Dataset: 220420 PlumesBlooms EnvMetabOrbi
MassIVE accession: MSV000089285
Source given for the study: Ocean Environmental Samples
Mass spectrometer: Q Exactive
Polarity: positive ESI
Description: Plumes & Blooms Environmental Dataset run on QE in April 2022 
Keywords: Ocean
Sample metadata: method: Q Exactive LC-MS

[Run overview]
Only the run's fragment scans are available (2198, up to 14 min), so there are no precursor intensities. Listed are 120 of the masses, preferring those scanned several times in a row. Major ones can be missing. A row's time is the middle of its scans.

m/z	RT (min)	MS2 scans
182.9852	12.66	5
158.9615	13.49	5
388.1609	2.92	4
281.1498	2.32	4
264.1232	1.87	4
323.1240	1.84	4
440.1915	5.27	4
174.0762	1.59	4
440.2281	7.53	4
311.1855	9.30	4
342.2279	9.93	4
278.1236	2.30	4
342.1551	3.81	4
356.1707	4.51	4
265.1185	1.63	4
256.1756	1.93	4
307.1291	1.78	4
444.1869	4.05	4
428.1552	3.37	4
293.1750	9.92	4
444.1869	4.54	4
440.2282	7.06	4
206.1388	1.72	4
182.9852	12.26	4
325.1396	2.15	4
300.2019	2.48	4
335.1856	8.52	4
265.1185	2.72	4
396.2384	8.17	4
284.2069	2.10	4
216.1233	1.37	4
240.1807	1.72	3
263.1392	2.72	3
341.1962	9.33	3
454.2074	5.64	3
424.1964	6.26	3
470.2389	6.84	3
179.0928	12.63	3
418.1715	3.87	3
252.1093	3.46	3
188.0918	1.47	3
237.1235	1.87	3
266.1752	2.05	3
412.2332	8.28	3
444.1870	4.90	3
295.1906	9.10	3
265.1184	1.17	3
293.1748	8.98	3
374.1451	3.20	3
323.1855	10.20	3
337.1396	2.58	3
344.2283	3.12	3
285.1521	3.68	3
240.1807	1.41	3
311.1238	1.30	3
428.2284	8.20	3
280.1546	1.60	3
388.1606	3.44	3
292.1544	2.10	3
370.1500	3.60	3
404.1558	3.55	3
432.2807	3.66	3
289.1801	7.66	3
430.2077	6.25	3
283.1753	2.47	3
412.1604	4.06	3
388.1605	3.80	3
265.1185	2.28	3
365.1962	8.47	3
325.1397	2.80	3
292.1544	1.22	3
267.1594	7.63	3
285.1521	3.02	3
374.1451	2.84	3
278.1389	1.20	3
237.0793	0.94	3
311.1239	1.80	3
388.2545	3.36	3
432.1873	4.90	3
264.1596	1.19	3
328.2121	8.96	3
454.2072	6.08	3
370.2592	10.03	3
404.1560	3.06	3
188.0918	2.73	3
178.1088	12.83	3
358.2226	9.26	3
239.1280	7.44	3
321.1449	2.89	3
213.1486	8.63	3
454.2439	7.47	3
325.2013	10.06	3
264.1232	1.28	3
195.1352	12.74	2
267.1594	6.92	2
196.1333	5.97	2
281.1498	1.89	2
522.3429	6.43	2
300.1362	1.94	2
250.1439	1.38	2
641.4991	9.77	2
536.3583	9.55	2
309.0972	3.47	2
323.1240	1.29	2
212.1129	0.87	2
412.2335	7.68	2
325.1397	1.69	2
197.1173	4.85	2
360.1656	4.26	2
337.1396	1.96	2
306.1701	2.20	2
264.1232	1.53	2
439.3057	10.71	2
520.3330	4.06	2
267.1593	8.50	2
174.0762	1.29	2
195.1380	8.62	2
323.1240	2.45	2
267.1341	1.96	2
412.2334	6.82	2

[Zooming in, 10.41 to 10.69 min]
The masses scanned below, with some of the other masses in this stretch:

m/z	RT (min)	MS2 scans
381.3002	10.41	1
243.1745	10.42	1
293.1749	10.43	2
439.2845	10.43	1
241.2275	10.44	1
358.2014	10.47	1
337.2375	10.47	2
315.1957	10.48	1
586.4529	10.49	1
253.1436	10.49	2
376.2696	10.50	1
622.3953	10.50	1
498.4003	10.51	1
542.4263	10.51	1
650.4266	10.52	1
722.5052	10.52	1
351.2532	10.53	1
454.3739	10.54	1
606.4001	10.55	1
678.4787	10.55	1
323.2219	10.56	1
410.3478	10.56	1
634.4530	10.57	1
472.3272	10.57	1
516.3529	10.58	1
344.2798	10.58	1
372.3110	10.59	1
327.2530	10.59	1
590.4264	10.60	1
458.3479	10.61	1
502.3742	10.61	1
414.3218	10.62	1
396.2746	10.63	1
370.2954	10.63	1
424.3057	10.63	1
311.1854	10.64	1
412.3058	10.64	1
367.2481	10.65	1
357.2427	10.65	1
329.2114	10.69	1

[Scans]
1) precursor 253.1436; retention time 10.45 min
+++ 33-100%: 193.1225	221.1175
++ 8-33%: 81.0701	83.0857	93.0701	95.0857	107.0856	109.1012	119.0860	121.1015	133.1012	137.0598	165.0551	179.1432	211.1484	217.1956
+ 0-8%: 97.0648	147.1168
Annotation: Mass differences fit CH4O to 221.1175, C2H4O2 to 193.1225, C2H2O3 to 179.1432, C6H10O4 to 107.0856. C14H21O4+; most likely C14H20O4 as [M+H]+. No structure assigned. Confidence 0.89.
Ranked candidates for C14H20O4 [M+H]+:
- COC(=O)CCC(=O)C1=C(C)C(=O)CCC1(C)C (in silico) 0.09
- COC(=O)C1(C)CC2C(=O)CC1(C)C(=O)C2(C)C 0.07
- not listed 0.84

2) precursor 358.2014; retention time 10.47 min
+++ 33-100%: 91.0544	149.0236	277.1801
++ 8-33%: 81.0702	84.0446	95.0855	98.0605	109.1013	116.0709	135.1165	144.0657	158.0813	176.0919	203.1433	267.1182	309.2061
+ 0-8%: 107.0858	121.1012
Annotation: Ion formula C21H28NO4+; adduct and structure open. Confidence 0.96.

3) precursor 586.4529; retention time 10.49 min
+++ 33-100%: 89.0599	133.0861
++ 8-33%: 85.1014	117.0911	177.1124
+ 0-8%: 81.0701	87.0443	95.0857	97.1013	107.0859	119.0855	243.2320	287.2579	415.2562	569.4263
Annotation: Tentatively CCCCCCCCCCCOCCOCCOCCOCCOCCOCCOCCOCCOCCO or a related isomer (C29H60O10, [M+NH4]+). Confidence 0.68.

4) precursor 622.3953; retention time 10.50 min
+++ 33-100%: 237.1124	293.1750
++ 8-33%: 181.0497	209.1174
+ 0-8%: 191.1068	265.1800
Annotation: Best ion formula, uncertain: C34H56NO9+. Confidence 0.55.

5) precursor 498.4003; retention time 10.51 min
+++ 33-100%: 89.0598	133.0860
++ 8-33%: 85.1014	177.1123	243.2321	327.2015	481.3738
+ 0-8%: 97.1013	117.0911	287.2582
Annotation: Mass differences fit NH3 to 481.3738. Tentatively CCCCCCCCCCCOCCOCCOCCOCCOCCOCCOCCO or a related isomer (C25H52O8, [M+NH4]+). Confidence 0.56.

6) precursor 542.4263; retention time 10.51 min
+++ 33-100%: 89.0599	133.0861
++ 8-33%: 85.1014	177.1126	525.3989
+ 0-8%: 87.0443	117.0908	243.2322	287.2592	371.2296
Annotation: Tentatively CCCCCCCCCCCOCCOCCOCCOCCOCCOCCOCCOCCO or a related isomer (C27H56O9, [M+NH4]+). Confidence 0.52. Class: Organooxygen compounds.

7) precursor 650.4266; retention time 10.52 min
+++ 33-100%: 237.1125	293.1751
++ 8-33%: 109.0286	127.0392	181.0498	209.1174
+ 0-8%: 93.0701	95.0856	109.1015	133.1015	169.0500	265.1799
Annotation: Best ion formula, uncertain: C36H60NO9+. This ion alone may not settle the call. Confidence 0.69.

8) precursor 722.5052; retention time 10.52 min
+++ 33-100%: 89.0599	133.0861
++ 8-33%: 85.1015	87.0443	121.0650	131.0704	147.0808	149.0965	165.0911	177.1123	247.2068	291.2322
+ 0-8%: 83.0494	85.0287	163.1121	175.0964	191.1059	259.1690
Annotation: Tentatively CCCCCCCCCc1ccc(OCCOCCOCCOCCOCCOCCOCCOCCOCCOCCOCCO)cc1 or a related isomer (C37H68O12, [M+NH4]+). Confidence 0.52.
Ranked candidates for C37H68O12 [M+NH4]+:
- CCCCCCCCCc1ccc(OCCOCCOCCOCCOCCOCCOCCOCCOCCOCCOCCO)cc1 0.34
- CCCCCCC(C)(C)c1ccc(OCCOCCOCCOCCOCCOCCOCCOCCOCCOCCOCCO)cc1 0.09
- CCC(C)CCC(CC)c1ccc(OCCOCCOCCOCCOCCOCCOCCOCCOCCOCCOCCO)cc1 0.04
- not listed 0.53

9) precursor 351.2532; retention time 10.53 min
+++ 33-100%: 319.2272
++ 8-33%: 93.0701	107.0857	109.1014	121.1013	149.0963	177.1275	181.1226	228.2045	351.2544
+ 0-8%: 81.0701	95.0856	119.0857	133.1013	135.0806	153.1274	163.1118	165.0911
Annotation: Mass differences fit CH4O to 319.2272. C21H35O4+; most likely C21H34O4 as [M+H]+. No structure assigned. Confidence 0.74.

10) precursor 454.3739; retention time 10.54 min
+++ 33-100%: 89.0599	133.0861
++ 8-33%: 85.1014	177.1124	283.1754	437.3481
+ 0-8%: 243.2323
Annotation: Mass differences fit NH3 to 437.3481. Tentatively CCCCCCCCCCCOCCOCCOCCOCCOCCOCCO or a related isomer (C23H48O7, [M+NH4]+). Confidence 0.66. Class: Organooxygen compounds.

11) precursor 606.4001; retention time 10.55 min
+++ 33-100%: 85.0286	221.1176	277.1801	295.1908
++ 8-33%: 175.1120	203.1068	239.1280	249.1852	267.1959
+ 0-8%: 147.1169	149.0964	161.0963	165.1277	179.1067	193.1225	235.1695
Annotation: By mass alone: 165.1277 C11H17O+, 85.0286 C4H5O2+. Tentative formulas, best first: C34H56NO8+ 0.84.

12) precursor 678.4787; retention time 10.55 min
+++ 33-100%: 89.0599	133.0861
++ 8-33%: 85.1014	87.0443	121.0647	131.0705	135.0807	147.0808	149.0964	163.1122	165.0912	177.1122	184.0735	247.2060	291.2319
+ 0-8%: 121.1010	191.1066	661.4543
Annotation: Tentatively CCCCCCCCCc1ccc(OCCOCCOCCOCCOCCOCCOCCOCCOCCOCCO)cc1 or a related isomer (C35H64O11, [M+NH4]+). Confidence 0.52.
Ranked candidates for C35H64O11 [M+NH4]+:
- CCCCCCCCCc1ccc(OCCOCCOCCOCCOCCOCCOCCOCCOCCOCCO)cc1 0.17
- CCCCCCC(C)(C)c1ccc(OCCOCCOCCOCCOCCOCCOCCOCCOCCOCCO)cc1 0.14
- CC(C)CC(C)CC(C)c1ccc(OCCOCCOCCOCCOCCOCCOCCOCCOCCOCCO)cc1 0.06
- not listed 0.63

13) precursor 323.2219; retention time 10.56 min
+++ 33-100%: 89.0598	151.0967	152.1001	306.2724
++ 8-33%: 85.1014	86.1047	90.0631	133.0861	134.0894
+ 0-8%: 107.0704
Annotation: Best ion formula, uncertain: C19H31O4+. Confidence 0.88.

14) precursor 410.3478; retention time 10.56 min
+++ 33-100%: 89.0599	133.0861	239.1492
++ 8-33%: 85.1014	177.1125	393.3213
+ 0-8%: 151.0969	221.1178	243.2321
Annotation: Mass differences fit NH3 to 393.3213. Tentatively 2-[2-[2-[2-(2-undecoxyethoxy)ethoxy]ethoxy]ethoxy]ethanol, CCCCCCCCCCCOCCOCCOCCOCCOCCO or a related isomer (C21H44O6, [M+NH4]+). Confidence 0.66.

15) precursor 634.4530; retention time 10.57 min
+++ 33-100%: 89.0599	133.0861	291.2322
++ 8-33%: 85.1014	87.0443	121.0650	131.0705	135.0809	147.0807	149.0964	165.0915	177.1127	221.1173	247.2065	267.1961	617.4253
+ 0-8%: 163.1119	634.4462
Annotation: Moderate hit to Nonoxynol-9, CCCCCCCCCc1ccc(OCCOCCOCCOCCOCCOCCOCCOCCOCCO)cc1; C33H60O10 as [M+NH4]+. The formula is firmer than the structure.

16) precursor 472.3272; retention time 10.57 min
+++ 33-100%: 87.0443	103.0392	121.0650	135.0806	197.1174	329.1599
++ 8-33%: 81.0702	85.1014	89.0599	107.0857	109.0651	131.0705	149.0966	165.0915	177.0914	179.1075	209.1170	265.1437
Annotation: Tentatively CCCCCCCCCc1ccc(OCCOCCOCCOCCOCC(=O)O)cc1 or a related isomer (C25H42O7, [M+NH4]+). Confidence 0.52.
Ranked candidates for C25H42O7 [M+NH4]+:
- CCCCCCCCCc1ccc(OCCOCCOCCOCCOCC(=O)O)cc1 0.21
- CCC(C)CCC(CC)c1ccc(OCCOCCOCCOCCOCC(=O)O)cc1 0.09
- CCCCCCC(C)(C)c1ccc(OCCOCCOCCOCCOCC(=O)O)cc1 (in silico) 0.05
- not listed 0.65

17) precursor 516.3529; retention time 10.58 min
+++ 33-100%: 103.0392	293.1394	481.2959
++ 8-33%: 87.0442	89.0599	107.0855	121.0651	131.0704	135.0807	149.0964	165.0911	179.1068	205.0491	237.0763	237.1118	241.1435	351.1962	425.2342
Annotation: Ion formula C27H50NO8+; adduct and structure open. A better scan would help confirm this. Much of the strong signal is not assigned to this ion.

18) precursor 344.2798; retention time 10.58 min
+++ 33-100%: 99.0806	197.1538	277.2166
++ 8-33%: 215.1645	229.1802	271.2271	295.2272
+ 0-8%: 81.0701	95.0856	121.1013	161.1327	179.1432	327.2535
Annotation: Ion formula C19H38NO4+; adduct and structure open. Confidence 0.99.

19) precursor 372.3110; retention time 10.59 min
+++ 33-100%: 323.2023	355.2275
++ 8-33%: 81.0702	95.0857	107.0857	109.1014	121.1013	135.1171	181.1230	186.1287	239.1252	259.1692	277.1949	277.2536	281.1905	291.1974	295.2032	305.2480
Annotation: Ion formula C21H42NO4+; adduct and structure open. A better scan would help confirm this. Much of the strong signal is not assigned to this ion.

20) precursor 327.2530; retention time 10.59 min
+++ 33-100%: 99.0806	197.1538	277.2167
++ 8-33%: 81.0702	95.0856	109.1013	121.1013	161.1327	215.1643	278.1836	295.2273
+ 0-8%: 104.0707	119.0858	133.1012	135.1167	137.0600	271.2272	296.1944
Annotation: Mass differences fit CH4O to 295.2273. C19H35O4+; most likely C19H34O4 as [M+H]+. No structure assigned. Confidence 0.86.

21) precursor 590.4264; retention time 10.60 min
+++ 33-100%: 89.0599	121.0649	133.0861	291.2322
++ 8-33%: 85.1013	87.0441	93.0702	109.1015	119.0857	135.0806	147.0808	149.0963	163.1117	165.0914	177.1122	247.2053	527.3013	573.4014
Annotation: Mass differences fit NH3 to 573.4014. Tentatively CCCCCCCCCc1ccc(OCCOCCOCCOCCOCCOCCOCCOCCO)cc1 or a related isomer (C31H56O9, [M+NH4]+). Confidence 0.52. Class: Phenol ethers.
Ranked candidates for C31H56O9 [M+NH4]+:
- CCCCCCCCCc1ccc(OCCOCCOCCOCCOCCOCCOCCOCCO)cc1 0.30
- CCCCCCC(C)(C)c1ccc(OCCOCCOCCOCCOCCOCCOCCOCCO)cc1 0.20
- not listed 0.50

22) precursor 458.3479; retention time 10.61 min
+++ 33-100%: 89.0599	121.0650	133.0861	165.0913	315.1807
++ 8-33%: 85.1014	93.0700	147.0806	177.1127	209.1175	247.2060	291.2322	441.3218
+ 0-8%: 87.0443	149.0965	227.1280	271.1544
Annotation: Mass differences fit NH3 to 441.3218. C25H48NO6+; most likely C25H44O6 as [M+NH4]+. No structure assigned. Confidence 1.00.
Ranked candidates for C25H44O6 [M+NH4]+:
- CCCCCCC(C)(C)c1ccc(OCCOCCOCCOCCOCCO)cc1 0.28
- CCCCCCCCCc1ccc(OCCOCCOCCOCCOCCO)cc1 0.14
- not listed 0.58

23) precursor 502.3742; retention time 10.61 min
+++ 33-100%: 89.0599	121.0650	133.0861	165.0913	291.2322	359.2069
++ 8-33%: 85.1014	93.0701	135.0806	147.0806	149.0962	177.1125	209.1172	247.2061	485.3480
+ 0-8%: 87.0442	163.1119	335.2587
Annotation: Mass differences fit NH3 to 485.3480. C27H52NO7+; most likely C27H48O7 as [M+NH4]+. No structure assigned. Confidence 1.00.
Ranked candidates for C27H48O7 [M+NH4]+:
- CCCCCCC(C)(C)c1ccc(OCCOCCOCCOCCOCCOCCO)cc1 0.21
- CCCCCCCCCc1ccc(OCCOCCOCCOCCOCCOCCO)cc1 0.14
- not listed 0.65

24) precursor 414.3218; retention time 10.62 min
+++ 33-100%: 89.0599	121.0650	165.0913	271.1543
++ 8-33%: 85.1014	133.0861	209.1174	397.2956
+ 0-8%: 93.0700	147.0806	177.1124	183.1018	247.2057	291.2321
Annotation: Mass differences fit NH3 to 397.2956. C23H44NO5+; most likely C23H40O5 as [M+NH4]+. No structure assigned. Confidence 1.00.

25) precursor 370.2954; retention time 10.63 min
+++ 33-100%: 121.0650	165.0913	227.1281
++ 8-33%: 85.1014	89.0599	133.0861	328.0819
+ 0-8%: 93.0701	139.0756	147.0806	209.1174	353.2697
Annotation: C21H40NO4+; most likely C21H36O4 as [M+NH4]+. No structure assigned. Confidence 0.99.
Ranked candidates for C21H36O4 [M+NH4]+:
- CCCCCCC(C)(C)c1ccc(OCCOCCOCCO)cc1 0.29
- not listed 0.71

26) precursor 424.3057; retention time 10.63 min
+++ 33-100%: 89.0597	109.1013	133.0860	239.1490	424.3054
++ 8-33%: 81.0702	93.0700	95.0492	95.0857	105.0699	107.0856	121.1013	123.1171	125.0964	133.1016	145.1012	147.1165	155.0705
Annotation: C24H42NO5+; most likely C24H38O5 as [M+NH4]+. No structure assigned. Confidence 0.84.

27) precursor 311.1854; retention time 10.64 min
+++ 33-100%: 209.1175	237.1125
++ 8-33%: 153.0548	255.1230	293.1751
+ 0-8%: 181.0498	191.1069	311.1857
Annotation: Mass differences fit C4H8 to 255.1230. Best ion formula, uncertain: C17H27O5+. Confidence 0.83.

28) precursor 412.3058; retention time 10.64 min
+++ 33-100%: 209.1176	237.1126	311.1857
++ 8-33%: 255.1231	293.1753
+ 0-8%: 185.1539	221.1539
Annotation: C23H42NO5+; most likely C23H38O5 as [M+NH4]+. No structure assigned. Confidence 0.80.

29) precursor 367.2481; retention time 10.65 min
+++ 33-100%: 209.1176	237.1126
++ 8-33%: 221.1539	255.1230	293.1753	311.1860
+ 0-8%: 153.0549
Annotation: Best ion formula, uncertain: C21H35O5+. Confidence 0.87.

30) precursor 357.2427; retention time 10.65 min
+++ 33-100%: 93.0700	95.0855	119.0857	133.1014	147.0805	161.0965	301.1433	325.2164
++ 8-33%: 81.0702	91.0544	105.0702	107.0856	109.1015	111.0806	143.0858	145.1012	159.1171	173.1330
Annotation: Ion formula C23H33O3+; adduct and structure open. Confidence 1.00.

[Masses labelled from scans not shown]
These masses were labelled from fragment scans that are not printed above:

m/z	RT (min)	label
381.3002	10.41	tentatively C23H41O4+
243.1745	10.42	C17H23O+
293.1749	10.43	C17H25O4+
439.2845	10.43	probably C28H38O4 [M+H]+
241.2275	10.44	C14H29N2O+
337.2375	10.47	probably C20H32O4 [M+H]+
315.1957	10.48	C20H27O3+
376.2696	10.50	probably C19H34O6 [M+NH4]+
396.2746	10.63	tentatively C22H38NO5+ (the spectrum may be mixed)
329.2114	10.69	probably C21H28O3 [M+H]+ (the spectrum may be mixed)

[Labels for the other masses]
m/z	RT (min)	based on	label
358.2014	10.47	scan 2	C21H28NO4+
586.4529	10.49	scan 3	tentatively CCCCCCCCCCCOCCOCCOCCOCCOCCOCCOCCOCCOCCO or an isomer, C29H60O10 [M+NH4]+, usually a lab contaminant
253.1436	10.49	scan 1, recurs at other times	probably C14H20O4 [M+H]+ (perhaps background, or a peak's tail)
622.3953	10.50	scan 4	tentatively C34H56NO9+
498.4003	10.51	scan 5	tentatively CCCCCCCCCCCOCCOCCOCCOCCOCCOCCOCCO or an isomer, C25H52O8 [M+NH4]+, usually a lab contaminant
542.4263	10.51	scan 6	tentatively CCCCCCCCCCCOCCOCCOCCOCCOCCOCCOCCOCCO or an isomer, C27H56O9 [M+NH4]+, usually a lab contaminant
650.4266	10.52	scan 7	tentatively C36H60NO9+
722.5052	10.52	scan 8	tentatively CCCCCCCCCc1ccc(OCCOCCOCCOCCOCCOCCOCCOCCOCCOCCOCCO)cc1 or an isomer, C37H68O12 [M+NH4]+, usually a lab contaminant
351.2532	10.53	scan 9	probably C21H34O4 [M+H]+
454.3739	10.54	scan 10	tentatively CCCCCCCCCCCOCCOCCOCCOCCOCCOCCO or an isomer, C23H48O7 [M+NH4]+, usually a lab contaminant
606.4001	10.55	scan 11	unknown
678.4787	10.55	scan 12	tentatively CCCCCCCCCc1ccc(OCCOCCOCCOCCOCCOCCOCCOCCOCCOCCO)cc1 or an isomer, C35H64O11 [M+NH4]+, usually a lab contaminant
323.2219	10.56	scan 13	tentatively C19H31O4+
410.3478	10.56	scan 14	tentatively 2-[2-[2-[2-(2-undecoxyethoxy)ethoxy]ethoxy]ethoxy]ethanol or an isomer, C21H44O6 [M+NH4]+, usually a lab contaminant
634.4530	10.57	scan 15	tentatively Nonoxynol-9 or an isomer, C33H60O10 [M+NH4]+, usually a lab contaminant
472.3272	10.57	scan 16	tentatively CCCCCCCCCc1ccc(OCCOCCOCCOCCOCC(=O)O)cc1 or an isomer, C25H42O7 [M+NH4]+, usually a lab contaminant
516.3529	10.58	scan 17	probably C27H50NO8+ (the spectrum may be mixed)
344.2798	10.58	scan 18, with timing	probably [M+NH4]+ of the molecule that gives 327.2530 (C19H34O4)
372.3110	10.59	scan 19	probably C21H42NO4+ (the spectrum may be mixed)
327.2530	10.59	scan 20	probably C19H34O4 [M+H]+
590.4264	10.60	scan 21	tentatively CCCCCCCCCc1ccc(OCCOCCOCCOCCOCCOCCOCCOCCO)cc1 or an isomer, C31H56O9 [M+NH4]+, usually a lab contaminant
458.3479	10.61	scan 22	probably C25H44O6 [M+NH4]+
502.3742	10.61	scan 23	probably C27H48O7 [M+NH4]+
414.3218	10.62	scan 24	probably C23H40O5 [M+NH4]+
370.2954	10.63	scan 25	probably C21H36O4 [M+NH4]+
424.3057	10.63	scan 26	probably C24H38O5 [M+NH4]+
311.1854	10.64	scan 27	tentatively C17H27O5+
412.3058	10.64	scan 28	probably C23H38O5 [M+NH4]+
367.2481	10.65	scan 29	tentatively C21H35O5+
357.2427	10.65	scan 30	C23H33O3+

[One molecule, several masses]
- At 10.59 min, 2 masses probably come from one molecule, C19H34O4: 327.2530 [M+H]+ and 344.2798 [M+NH4]+.